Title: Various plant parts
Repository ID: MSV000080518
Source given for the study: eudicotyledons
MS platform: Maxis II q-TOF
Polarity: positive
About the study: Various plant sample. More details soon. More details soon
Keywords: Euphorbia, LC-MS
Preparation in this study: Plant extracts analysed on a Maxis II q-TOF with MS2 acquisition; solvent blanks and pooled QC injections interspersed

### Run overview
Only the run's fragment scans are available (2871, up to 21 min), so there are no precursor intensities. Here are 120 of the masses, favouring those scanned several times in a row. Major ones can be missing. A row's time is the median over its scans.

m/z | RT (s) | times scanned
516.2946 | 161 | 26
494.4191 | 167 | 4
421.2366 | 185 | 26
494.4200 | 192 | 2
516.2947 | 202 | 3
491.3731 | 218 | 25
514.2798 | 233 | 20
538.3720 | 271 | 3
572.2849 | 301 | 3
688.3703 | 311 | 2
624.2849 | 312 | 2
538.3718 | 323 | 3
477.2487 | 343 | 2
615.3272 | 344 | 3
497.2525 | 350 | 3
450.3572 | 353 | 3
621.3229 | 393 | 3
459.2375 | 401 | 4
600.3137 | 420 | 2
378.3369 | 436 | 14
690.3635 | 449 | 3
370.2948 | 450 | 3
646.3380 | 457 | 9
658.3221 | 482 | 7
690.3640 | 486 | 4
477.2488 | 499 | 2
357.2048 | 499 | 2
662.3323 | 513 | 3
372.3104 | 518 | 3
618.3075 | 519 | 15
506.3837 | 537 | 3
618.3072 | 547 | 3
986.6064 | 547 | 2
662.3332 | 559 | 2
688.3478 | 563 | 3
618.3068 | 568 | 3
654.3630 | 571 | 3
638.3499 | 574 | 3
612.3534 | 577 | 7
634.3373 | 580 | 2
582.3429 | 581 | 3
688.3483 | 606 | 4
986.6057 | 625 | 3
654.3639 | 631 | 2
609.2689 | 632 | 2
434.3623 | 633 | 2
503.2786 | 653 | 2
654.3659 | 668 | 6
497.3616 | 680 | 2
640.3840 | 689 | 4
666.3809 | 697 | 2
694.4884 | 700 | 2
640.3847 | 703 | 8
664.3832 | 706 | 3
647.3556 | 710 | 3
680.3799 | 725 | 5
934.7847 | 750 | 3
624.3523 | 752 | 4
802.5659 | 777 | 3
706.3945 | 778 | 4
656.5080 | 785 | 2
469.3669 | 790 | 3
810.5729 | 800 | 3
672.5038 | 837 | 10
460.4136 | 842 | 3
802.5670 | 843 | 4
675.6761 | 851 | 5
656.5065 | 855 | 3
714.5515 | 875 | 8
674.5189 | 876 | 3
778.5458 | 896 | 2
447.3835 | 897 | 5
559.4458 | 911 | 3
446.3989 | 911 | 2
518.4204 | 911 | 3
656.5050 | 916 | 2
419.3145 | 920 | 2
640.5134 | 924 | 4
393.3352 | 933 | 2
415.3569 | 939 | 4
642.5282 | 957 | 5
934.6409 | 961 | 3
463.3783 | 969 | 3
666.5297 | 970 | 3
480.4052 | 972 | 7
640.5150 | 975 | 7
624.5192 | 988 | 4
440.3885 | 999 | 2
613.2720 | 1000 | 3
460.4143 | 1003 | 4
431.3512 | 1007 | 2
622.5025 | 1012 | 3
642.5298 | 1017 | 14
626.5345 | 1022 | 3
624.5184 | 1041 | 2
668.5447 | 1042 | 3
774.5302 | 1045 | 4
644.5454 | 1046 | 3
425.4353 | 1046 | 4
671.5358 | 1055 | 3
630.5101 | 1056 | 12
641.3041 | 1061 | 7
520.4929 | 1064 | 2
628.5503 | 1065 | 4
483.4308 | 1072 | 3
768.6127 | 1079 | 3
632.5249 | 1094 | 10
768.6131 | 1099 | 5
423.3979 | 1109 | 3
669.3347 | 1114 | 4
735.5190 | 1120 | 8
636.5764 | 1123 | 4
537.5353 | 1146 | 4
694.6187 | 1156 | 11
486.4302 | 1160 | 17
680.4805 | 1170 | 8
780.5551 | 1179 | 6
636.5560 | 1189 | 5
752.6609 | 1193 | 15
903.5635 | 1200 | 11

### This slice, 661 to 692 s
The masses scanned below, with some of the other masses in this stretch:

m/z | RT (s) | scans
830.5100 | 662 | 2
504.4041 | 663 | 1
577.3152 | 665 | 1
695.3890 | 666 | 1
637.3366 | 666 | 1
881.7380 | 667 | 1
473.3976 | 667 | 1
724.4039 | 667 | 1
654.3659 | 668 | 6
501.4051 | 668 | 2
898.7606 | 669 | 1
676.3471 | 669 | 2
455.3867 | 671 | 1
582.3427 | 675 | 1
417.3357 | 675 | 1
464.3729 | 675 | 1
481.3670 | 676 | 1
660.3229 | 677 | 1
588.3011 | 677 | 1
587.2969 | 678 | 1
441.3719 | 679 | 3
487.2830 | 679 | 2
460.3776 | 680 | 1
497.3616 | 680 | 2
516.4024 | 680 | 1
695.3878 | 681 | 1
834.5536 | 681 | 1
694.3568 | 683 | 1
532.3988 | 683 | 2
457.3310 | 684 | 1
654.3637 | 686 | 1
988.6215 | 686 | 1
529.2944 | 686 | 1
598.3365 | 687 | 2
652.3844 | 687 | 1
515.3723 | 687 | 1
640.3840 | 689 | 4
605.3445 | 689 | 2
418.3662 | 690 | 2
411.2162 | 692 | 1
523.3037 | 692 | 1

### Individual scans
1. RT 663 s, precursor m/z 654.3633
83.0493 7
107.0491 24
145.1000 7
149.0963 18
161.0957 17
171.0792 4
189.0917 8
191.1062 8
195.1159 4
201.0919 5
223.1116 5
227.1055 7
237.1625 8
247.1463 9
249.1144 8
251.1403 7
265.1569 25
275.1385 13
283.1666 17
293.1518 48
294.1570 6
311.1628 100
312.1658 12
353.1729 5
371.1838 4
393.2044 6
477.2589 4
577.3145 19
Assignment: C37H52NO9+; most likely C37H48O9 as [M+NH4]+. No structure assigned. Confidence 0.99. Likely class: Prenol lipids.
Peak assignments: 83.0493 C5H7O+ | 107.0491 C7H7O+ | 145.1000 C11H13+ | 149.0963 C10H13O+ | 161.0957 C11H13O+ | 171.0792 C12H11O+ | 191.1062 C12H15O2+ | 195.1159 C15H15+ | 223.1116 C16H15O+ | 227.1055 C15H15O2+ | 237.1625 C18H21+ | 247.1463 C19H19+ | 265.1569 C19H21O+ | 283.1666 C19H23O2+ | 293.1518 C20H21O2+ | 311.1628 C20H23O3+ | 353.1729 C22H25O4+ | 371.1838 C22H27O5+ | 393.2044 C25H29O4+ | 477.2589 C30H37O5+ | 577.3145 C35H45O7+

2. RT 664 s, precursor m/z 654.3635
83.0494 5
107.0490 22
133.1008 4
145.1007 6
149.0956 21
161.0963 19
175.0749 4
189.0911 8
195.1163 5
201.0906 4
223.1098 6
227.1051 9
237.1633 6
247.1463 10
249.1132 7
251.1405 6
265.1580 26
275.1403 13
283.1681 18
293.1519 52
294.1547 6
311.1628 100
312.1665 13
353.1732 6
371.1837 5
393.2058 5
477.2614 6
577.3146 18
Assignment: C37H52NO9+; most likely C37H48O9 as [M+NH4]+. No structure assigned. Confidence 1.00. Likely class: Prenol lipids.
Peak assignments: 83.0494 C5H7O+ | 107.0490 C7H7O+ | 145.1007 C11H13+ | 149.0956 C10H13O+ | 161.0963 C11H13O+ | 175.0749 C11H11O2+ | 189.0911 C12H13O2+ | 195.1163 C15H15+ | 201.0906 C13H13O2+ | 223.1098 C16H15O+ | 227.1051 C15H15O2+ | 237.1633 C18H21+ | 247.1463 C19H19+ | 251.1405 C18H19O+ | 265.1580 C19H21O+ | 275.1403 C20H19O+ | 283.1681 C19H23O2+ | 293.1519 C20H21O2+ | 311.1628 C20H23O3+ | 353.1732 C22H25O4+ | 371.1837 C22H27O5+ | 393.2058 C25H29O4+ | 477.2614 C30H37O5+ | 577.3146 C35H45O7+

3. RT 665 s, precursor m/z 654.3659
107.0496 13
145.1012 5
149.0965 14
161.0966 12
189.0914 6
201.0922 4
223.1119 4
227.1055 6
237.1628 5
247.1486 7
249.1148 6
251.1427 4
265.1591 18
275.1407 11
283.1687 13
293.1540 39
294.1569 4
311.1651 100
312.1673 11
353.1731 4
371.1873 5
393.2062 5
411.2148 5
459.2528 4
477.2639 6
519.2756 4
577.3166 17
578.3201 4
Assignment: Ion formula C37H52NO9+; adduct and structure open. Confidence 1.00. Likely class: Prenol lipids.
Peak assignments: 107.0496 C7H7O+ | 145.1012 C11H13+ | 149.0965 C10H13O+ | 161.0966 C11H13O+ | 189.0914 C12H13O2+ | 227.1055 C15H15O2+ | 237.1628 C18H21+ | 247.1486 C19H19+ | 251.1427 C18H19O+ | 265.1591 C19H21O+ | 275.1407 C20H19O+ | 283.1687 C19H23O2+ | 293.1540 C20H21O2+ | 353.1731 C22H25O4+ | 393.2062 C25H29O4+ | 411.2148 C25H31O5+ | 477.2639 C30H37O5+ | 577.3166 C35H45O7+

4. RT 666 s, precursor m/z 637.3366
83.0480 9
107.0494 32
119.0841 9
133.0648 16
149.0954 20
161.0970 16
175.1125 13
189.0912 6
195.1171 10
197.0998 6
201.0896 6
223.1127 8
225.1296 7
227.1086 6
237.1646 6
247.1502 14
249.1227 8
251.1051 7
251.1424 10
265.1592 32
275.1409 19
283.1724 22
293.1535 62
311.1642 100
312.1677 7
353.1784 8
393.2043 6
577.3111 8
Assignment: Appears at about the same time as scan 1, and together they fit one molecule, C37H48O9, as [M+NH4]+ there and [M+H]+ here. That would make the ion C37H49O9+.
Peak assignments: 83.0480 C5H7O+ | 107.0494 C7H7O+ | 119.0841 C9H11+ | 133.0648 C9H9O+ | 149.0954 C10H13O+ | 189.0912 C12H13O2+ | 195.1171 C15H15+ | 201.0896 C13H13O2+ | 251.1051 C17H15O2+ | 251.1424 C18H19O+ | 265.1592 C19H21O+ | 275.1409 C20H19O+ | 283.1724 C12H27O7+ | 293.1535 C20H21O2+ | 311.1642 C20H23O3+ | 353.1784 C15H29O9+ | 393.2043 C25H29O4+ | 577.3111 C35H45O7+

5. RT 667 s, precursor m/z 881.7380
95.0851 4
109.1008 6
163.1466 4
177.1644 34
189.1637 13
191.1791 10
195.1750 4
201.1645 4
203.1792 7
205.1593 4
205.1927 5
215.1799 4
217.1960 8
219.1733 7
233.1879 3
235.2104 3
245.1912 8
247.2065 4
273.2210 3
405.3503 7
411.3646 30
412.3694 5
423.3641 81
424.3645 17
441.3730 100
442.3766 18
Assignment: Ion formula probably C60H97O4+.

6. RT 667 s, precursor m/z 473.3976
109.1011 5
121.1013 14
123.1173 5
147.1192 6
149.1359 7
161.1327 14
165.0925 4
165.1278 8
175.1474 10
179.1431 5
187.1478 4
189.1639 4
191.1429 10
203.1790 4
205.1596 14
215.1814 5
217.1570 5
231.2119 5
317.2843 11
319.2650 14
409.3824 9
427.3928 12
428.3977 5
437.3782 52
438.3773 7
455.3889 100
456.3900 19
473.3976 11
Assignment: C31H53O3+; most likely C31H52O3 as [M+H]+. No structure assigned. Confidence 0.83.
Peak assignments: 109.1011 C8H13+ | 123.1173 C9H15+ | 161.1327 C12H17+ | 165.1278 C11H17O+ | 175.1474 C13H19+ | 179.1431 C12H19O+ | 187.1478 C14H19+ | 189.1639 C14H21+ | 191.1429 C13H19O+ | 203.1790 C15H23+ | 217.1570 C15H21O+ | 317.2843 C22H37O+ | 409.3824 C30H49+ | 427.3928 C30H51O+ | 437.3782 C31H49O+ | 455.3889 C31H51O2+ | 473.3976 C31H53O3+ precursor

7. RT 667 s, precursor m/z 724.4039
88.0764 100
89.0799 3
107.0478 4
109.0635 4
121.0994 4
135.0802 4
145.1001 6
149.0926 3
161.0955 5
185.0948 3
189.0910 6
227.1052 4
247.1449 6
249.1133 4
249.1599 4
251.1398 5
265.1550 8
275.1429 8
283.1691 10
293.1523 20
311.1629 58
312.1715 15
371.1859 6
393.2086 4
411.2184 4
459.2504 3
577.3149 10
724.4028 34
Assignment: Low-mass fragments fit 145.1001 C11H13+, 88.0764 C4H10NO+. Ranked ion formulas (unconfirmed): C34H63NO13P+, score 0.18. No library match.

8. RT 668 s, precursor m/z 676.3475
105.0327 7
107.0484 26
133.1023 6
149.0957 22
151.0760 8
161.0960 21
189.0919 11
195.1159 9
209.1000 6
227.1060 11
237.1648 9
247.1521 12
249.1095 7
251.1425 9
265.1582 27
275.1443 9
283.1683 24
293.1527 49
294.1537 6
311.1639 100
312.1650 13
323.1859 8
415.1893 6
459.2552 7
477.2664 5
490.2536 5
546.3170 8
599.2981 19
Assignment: C39H50NO9+; most likely C39H46O9 as [M+NH4]+. No structure assigned. Confidence 0.95. Likely class: Prenol lipids.
Peak assignments: 105.0327 C7H5O+ | 107.0484 C7H7O+ | 149.0957 C10H13O+ | 161.0960 C11H13O+ | 195.1159 C15H15+ | 209.1000 C8H17O6+ | 227.1060 C15H15O2+ | 247.1521 C12H23O5+ | 251.1425 C18H19O+ | 265.1582 C19H21O+ | 283.1683 C19H23O2+ | 293.1527 C20H21O2+ | 311.1639 C20H23O3+ | 323.1859 C18H27O5+ | 415.1893 C27H27O4+ | 459.2552 C23H39O9+ | 599.2981 C37H43O7+

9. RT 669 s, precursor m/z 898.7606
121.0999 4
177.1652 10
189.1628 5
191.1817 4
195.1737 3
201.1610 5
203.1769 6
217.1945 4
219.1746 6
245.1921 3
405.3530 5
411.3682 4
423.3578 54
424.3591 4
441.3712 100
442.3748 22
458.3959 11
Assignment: Ion formula probably C60H100NO4+. This ion alone may not settle the call. Confidence 0.78.
Peak assignments: 189.1628 C14H21+ | 219.1746 C15H23O+ | 423.3578 C30H47O+ | 441.3712 C30H49O2+ | 458.3959 C30H52NO2+

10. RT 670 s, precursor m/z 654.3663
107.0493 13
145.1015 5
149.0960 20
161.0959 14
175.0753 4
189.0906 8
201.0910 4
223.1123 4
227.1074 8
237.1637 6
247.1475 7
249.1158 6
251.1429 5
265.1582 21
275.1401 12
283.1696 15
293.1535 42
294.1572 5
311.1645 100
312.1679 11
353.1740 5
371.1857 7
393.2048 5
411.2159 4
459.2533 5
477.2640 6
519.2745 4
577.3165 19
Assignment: C37H52NO9+; most likely C37H48O9 as [M+NH4]+. No structure assigned. Confidence 1.00. Likely class: Prenol lipids.
Peak assignments: 107.0493 C7H7O+ | 145.1015 C11H13+ | 149.0960 C10H13O+ | 161.0959 C11H13O+ | 189.0906 C12H13O2+ | 237.1637 C18H21+ | 247.1475 C19H19+ | 251.1429 C18H19O+ | 265.1582 C19H21O+ | 283.1696 C19H23O2+ | 293.1535 C20H21O2+ | 311.1645 C20H23O3+ | 353.1740 C22H25O4+ | 371.1857 C22H27O5+ | 393.2048 C25H29O4+ | 411.2159 C25H31O5+ | 459.2533 C30H35O4+ | 477.2640 C30H37O5+ | 577.3165 C35H45O7+

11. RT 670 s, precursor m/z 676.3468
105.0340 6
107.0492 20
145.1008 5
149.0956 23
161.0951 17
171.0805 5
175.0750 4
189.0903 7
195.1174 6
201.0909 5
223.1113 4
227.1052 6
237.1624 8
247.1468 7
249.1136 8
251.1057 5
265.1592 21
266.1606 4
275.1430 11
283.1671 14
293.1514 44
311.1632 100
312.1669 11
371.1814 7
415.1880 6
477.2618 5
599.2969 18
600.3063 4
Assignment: C39H50NO9+; most likely C39H46O9 as [M+NH4]+. No structure assigned. Confidence 0.97. Likely class: Prenol lipids.
Peak assignments: 105.0340 C7H5O+ | 107.0492 C7H7O+ | 145.1008 C11H13+ | 149.0956 C10H13O+ | 161.0951 C11H13O+ | 171.0805 C12H11O+ | 175.0750 C11H11O2+ | 189.0903 C12H13O2+ | 195.1174 C15H15+ | 201.0909 C13H13O2+ | 223.1113 C16H15O+ | 227.1052 C15H15O2+ | 237.1624 C18H21+ | 247.1468 C19H19+ | 251.1057 C17H15O2+ | 265.1592 C19H21O+ | 275.1430 C20H19O+ | 283.1671 C19H23O2+ | 293.1514 C20H21O2+ | 311.1632 C20H23O3+ | 415.1880 C27H27O4+ | 477.2618 C30H37O5+ | 599.2969 C37H43O7+

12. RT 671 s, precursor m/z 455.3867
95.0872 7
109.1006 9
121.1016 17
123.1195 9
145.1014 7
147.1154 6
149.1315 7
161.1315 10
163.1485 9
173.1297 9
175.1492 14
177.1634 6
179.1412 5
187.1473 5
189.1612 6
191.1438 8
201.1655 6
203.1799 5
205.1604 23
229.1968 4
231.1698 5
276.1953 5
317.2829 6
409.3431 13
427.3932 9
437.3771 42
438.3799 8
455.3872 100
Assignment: Ion formula C31H51O2+; adduct and structure open. Confidence 0.99.
Peak assignments: 109.1006 C8H13+ | 145.1014 C11H13+ | 147.1154 C11H15+ | 149.1315 C11H17+ | 161.1315 C12H17+ | 163.1485 C12H19+ | 177.1634 C13H21+ | 187.1473 C14H19+ | 203.1799 C15H23+ | 317.2829 C22H37O+ | 409.3431 C29H45O+ | 427.3932 C30H51O+ | 437.3771 C31H49O+ | 455.3872 C31H51O2+ precursor

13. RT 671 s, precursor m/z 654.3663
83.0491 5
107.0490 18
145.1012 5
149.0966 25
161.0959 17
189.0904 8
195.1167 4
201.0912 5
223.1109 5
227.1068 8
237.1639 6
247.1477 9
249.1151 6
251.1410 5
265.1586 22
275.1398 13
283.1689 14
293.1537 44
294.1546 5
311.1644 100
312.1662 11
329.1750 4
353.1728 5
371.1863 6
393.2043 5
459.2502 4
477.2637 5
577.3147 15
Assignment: C37H52NO9+; most likely C37H48O9 as [M+NH4]+. No structure assigned. Confidence 1.00. Likely class: Prenol lipids.
Peak assignments: 83.0491 C5H7O+ | 107.0490 C7H7O+ | 145.1012 C11H13+ | 149.0966 C10H13O+ | 161.0959 C11H13O+ | 189.0904 C12H13O2+ | 201.0912 C13H13O2+ | 223.1109 C16H15O+ | 227.1068 C15H15O2+ | 237.1639 C18H21+ | 247.1477 C19H19+ | 251.1410 C18H19O+ | 265.1586 C19H21O+ | 283.1689 C19H23O2+ | 293.1537 C20H21O2+ | 311.1644 C20H23O3+ | 353.1728 C22H25O4+ | 393.2043 C25H29O4+ | 459.2502 C30H35O4+ | 477.2637 C30H37O5+ | 577.3147 C35H45O7+

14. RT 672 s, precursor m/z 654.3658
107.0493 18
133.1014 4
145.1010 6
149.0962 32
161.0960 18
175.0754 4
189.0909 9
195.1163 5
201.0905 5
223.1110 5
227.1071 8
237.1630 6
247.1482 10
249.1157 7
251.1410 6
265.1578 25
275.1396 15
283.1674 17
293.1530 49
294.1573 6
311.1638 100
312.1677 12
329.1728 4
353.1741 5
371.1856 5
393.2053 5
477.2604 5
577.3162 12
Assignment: C37H52NO9+; most likely C37H48O9 as [M+NH4]+. No structure assigned. Confidence 0.99. Likely class: Prenol lipids.
Peak assignments: 107.0493 C7H7O+ | 145.1010 C11H13+ | 149.0962 C10H13O+ | 161.0960 C11H13O+ | 175.0754 C11H11O2+ | 189.0909 C12H13O2+ | 195.1163 C15H15+ | 201.0905 C13H13O2+ | 223.1110 C16H15O+ | 227.1071 C15H15O2+ | 237.1630 C18H21+ | 247.1482 C19H19+ | 251.1410 C18H19O+ | 265.1578 C19H21O+ | 283.1674 C19H23O2+ | 293.1530 C20H21O2+ | 311.1638 C20H23O3+ | 329.1728 C20H25O4+ | 353.1741 C22H25O4+ | 371.1856 C22H27O5+ | 393.2053 C25H29O4+ | 477.2604 C30H37O5+ | 577.3162 C35H45O7+

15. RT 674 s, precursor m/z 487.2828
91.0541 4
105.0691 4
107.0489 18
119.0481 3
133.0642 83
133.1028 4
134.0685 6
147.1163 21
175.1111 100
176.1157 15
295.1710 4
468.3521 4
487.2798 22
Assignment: Ion formula probably C32H39O4+. Confidence 0.58.
Peak assignments: 105.0691 C8H9+ | 107.0489 C7H7O+ | 133.0642 C9H9O+ | 147.1163 C11H15+ | 175.1111 C12H15O+ | 487.2798 C32H39O4+ precursor

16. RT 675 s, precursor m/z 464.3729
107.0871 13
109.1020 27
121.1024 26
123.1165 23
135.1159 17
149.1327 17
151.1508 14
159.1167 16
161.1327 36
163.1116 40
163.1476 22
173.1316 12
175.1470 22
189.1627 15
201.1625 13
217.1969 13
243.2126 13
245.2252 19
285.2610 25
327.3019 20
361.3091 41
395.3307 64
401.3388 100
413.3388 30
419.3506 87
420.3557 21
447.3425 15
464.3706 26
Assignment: Ion formula probably C28H50NO4+. Confidence 0.81.
Peak assignments: 123.1165 C9H15+ | 135.1159 C10H15+ | 149.1327 C11H17+ | 159.1167 C12H15+ | 161.1327 C12H17+ | 163.1116 C11H15O+ | 163.1476 C12H19+ | 173.1316 C13H17+ | 175.1470 C13H19+ | 189.1627 C14H21+ | 201.1625 C15H21+ | 245.2252 C18H29+ | 327.3019 C24H39+ | 361.3091 C24H41O2+ | 401.3388 C27H45O2+ | 419.3506 C27H47O3+ | 447.3425 C28H47O4+ | 464.3706 C28H50NO4+ precursor

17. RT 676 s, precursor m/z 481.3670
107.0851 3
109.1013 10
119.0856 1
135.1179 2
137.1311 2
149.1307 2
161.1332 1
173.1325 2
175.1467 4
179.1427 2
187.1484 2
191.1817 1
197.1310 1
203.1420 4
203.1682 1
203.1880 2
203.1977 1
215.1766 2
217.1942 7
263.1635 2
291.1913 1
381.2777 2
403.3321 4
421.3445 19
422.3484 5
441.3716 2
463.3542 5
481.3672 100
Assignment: Ion formula C32H49O3+; adduct and structure open. Confidence 0.99.
Peak assignments: 107.0851 C8H11+ | 109.1013 C8H13+ | 119.0856 C9H11+ | 137.1311 C10H17+ | 173.1325 C13H17+ | 175.1467 C13H19+ | 179.1427 C12H19O+ | 187.1484 C14H19+ | 197.1310 C15H17+ | 203.1420 C14H19O+ | 217.1942 C16H25+ | 263.1635 C16H23O3+ | 381.2777 C26H37O2+ | 403.3321 C30H43+ | 421.3445 C30H45O+ | 463.3542 C32H47O2+ | 481.3672 C32H49O3+ precursor

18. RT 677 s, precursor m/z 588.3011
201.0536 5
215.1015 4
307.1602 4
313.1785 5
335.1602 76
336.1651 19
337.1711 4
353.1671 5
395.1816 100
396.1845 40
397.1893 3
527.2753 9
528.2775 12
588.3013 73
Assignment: C34H44NaO7+; most likely C34H44O7 as [M+Na]+. No structure assigned. The selected precursor is its M+1 isotope peak. Confidence 0.90.

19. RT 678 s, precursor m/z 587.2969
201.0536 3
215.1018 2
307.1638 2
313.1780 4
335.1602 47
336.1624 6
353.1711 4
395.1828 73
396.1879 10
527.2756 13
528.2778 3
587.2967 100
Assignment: C34H44NaO7+; most likely C34H44O7 as [M+Na]+. No structure assigned. Confidence 0.95.
Peak assignments: 335.1602 C20H24NaO3+ | 353.1711 C20H26NaO4+ | 527.2756 C32H40NaO5+ | 587.2967 C34H44NaO7+ precursor

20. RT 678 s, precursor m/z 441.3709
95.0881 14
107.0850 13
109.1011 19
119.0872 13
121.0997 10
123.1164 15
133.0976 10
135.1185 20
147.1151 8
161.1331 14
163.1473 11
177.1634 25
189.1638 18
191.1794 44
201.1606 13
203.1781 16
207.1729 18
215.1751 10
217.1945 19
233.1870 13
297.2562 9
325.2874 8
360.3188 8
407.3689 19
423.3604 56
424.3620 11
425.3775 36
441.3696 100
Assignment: Ion formula C30H49O2+; adduct and structure open. Confidence 1.00.
Peak assignments: 107.0850 C8H11+ | 109.1011 C8H13+ | 123.1164 C9H15+ | 163.1473 C12H19+ | 177.1634 C13H21+ | 189.1638 C14H21+ | 191.1794 C14H23+ | 203.1781 C15H23+ | 207.1729 C14H23O+ | 217.1945 C16H25+ | 297.2562 C22H33+ | 325.2874 C24H37+ | 423.3604 C30H47O+ | 441.3696 C30H49O2+ precursor

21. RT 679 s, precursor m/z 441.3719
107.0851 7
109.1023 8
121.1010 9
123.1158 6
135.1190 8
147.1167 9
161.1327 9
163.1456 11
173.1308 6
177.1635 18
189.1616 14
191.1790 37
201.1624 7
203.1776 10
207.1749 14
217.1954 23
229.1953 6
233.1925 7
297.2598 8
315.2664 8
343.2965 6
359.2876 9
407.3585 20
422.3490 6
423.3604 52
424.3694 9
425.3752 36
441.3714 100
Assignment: Ion formula C30H49O2+; adduct and structure open. Confidence 1.00.
Peak assignments: 107.0851 C8H11+ | 123.1158 C9H15+ | 147.1167 C11H15+ | 161.1327 C12H17+ | 173.1308 C13H17+ | 177.1635 C13H21+ | 191.1790 C14H23+ | 201.1624 C15H21+ | 203.1776 C15H23+ | 207.1749 C14H23O+ | 217.1954 C16H25+ | 229.1953 C17H25+ | 315.2664 C22H35O+ | 343.2965 C24H39O+ | 423.3604 C30H47O+ | 424.3694 C30H48O+• | 441.3714 C30H49O2+ precursor

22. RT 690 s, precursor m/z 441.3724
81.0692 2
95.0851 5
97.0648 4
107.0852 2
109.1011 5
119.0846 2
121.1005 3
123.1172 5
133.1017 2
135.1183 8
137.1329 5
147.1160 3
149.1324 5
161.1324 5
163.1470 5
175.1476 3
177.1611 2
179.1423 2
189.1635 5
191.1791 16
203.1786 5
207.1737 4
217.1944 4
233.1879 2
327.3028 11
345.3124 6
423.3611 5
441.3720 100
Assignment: Ion formula C30H49O2+; adduct and structure open. Confidence 1.00.
Peak assignments: 81.0692 C6H9+ | 95.0851 C7H11+ | 97.0648 C6H9O+ | 107.0852 C8H11+ | 109.1011 C8H13+ | 119.0846 C9H11+ | 123.1172 C9H15+ | 137.1329 C10H17+ | 147.1160 C11H15+ | 149.1324 C11H17+ | 161.1324 C12H17+ | 163.1470 C12H19+ | 175.1476 C13H19+ | 179.1423 C12H19O+ | 189.1635 C14H21+ | 191.1791 C14H23+ | 203.1786 C15H23+ | 207.1737 C14H23O+ | 217.1944 C16H25+ | 233.1879 C16H25O+ | 327.3028 C24H39+ | 345.3124 C24H41O+ | 423.3611 C30H47O+ | 441.3720 C30H49O2+ precursor

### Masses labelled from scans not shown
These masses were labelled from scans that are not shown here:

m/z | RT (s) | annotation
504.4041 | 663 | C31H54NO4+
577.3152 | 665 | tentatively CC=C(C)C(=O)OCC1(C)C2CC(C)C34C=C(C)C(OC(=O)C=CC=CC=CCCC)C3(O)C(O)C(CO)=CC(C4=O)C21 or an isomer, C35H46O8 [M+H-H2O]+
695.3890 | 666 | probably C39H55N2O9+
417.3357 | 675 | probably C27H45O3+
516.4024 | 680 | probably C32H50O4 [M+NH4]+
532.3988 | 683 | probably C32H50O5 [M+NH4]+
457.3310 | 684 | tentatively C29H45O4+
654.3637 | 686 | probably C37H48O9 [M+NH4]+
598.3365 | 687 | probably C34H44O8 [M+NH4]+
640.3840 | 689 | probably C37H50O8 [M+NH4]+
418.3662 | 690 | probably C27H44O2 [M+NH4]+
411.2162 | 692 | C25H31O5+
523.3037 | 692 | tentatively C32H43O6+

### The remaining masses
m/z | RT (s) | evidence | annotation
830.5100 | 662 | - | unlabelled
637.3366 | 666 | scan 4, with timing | probably [M+H]+ of the molecule that gives 654.3659 (C37H48O9)
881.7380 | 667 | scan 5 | tentatively C60H97O4+
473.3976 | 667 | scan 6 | probably C31H52O3 [M+H]+
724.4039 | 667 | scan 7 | unlabelled
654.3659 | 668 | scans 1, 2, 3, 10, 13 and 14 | probably C37H48O9 [M+NH4]+
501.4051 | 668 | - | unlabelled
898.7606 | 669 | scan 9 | tentatively C60H100NO4+
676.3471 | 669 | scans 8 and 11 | probably C39H46O9 [M+NH4]+
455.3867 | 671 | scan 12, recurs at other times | C31H51O2+ (perhaps background, or a peak's tail)
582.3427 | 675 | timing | probably [M+NH4]+ of the molecule that gives 587.2969 (C34H44O7)
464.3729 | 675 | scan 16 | tentatively C28H50NO4+
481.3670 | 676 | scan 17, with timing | probably [M+H-H2O]+ of the molecule that gives 516.4024 (C32H50O4)
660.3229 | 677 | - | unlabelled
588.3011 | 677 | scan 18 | perhaps an isotope peak of C34H44NaO7+
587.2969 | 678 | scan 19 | probably C34H44O7 [M+Na]+
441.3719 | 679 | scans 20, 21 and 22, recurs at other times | C30H49O2+ (perhaps background, or a peak's tail)
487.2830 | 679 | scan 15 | tentatively C32H39O4+
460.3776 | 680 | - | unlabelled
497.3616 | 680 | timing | probably [M+H-H2O]+ of the molecule that gives 532.3988 (C32H50O5)
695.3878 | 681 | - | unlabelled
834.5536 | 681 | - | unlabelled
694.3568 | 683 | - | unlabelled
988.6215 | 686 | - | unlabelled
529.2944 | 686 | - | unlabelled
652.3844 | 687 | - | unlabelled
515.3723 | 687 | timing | probably [M+H]+ of the molecule that gives 532.3988 (C32H50O5)
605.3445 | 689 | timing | probably [M+H-H2O]+ of the molecule that gives 640.3840 (C37H50O8)

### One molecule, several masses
- At 668 s, 2 masses probably come from one molecule, C37H48O9: 654.3659 [M+NH4]+ and 637.3366 [M+H]+.
- At 678 s, 2 masses probably come from one molecule, C34H44O7: 587.2969 [M+Na]+ and 582.3427 [M+NH4]+.
- At 680 s, 2 masses probably come from one molecule, C32H50O4: 516.4024 [M+NH4]+ and 481.3670 [M+H-H2O]+.
- At 683 s, 3 masses probably come from one molecule, C32H50O5: 532.3988 [M+NH4]+, 515.3723 [M+H]+ and 497.3616 [M+H-H2O]+.
- At 689 s, 2 masses probably come from one molecule, C37H50O8: 640.3840 [M+NH4]+ and 605.3445 [M+H-H2O]+.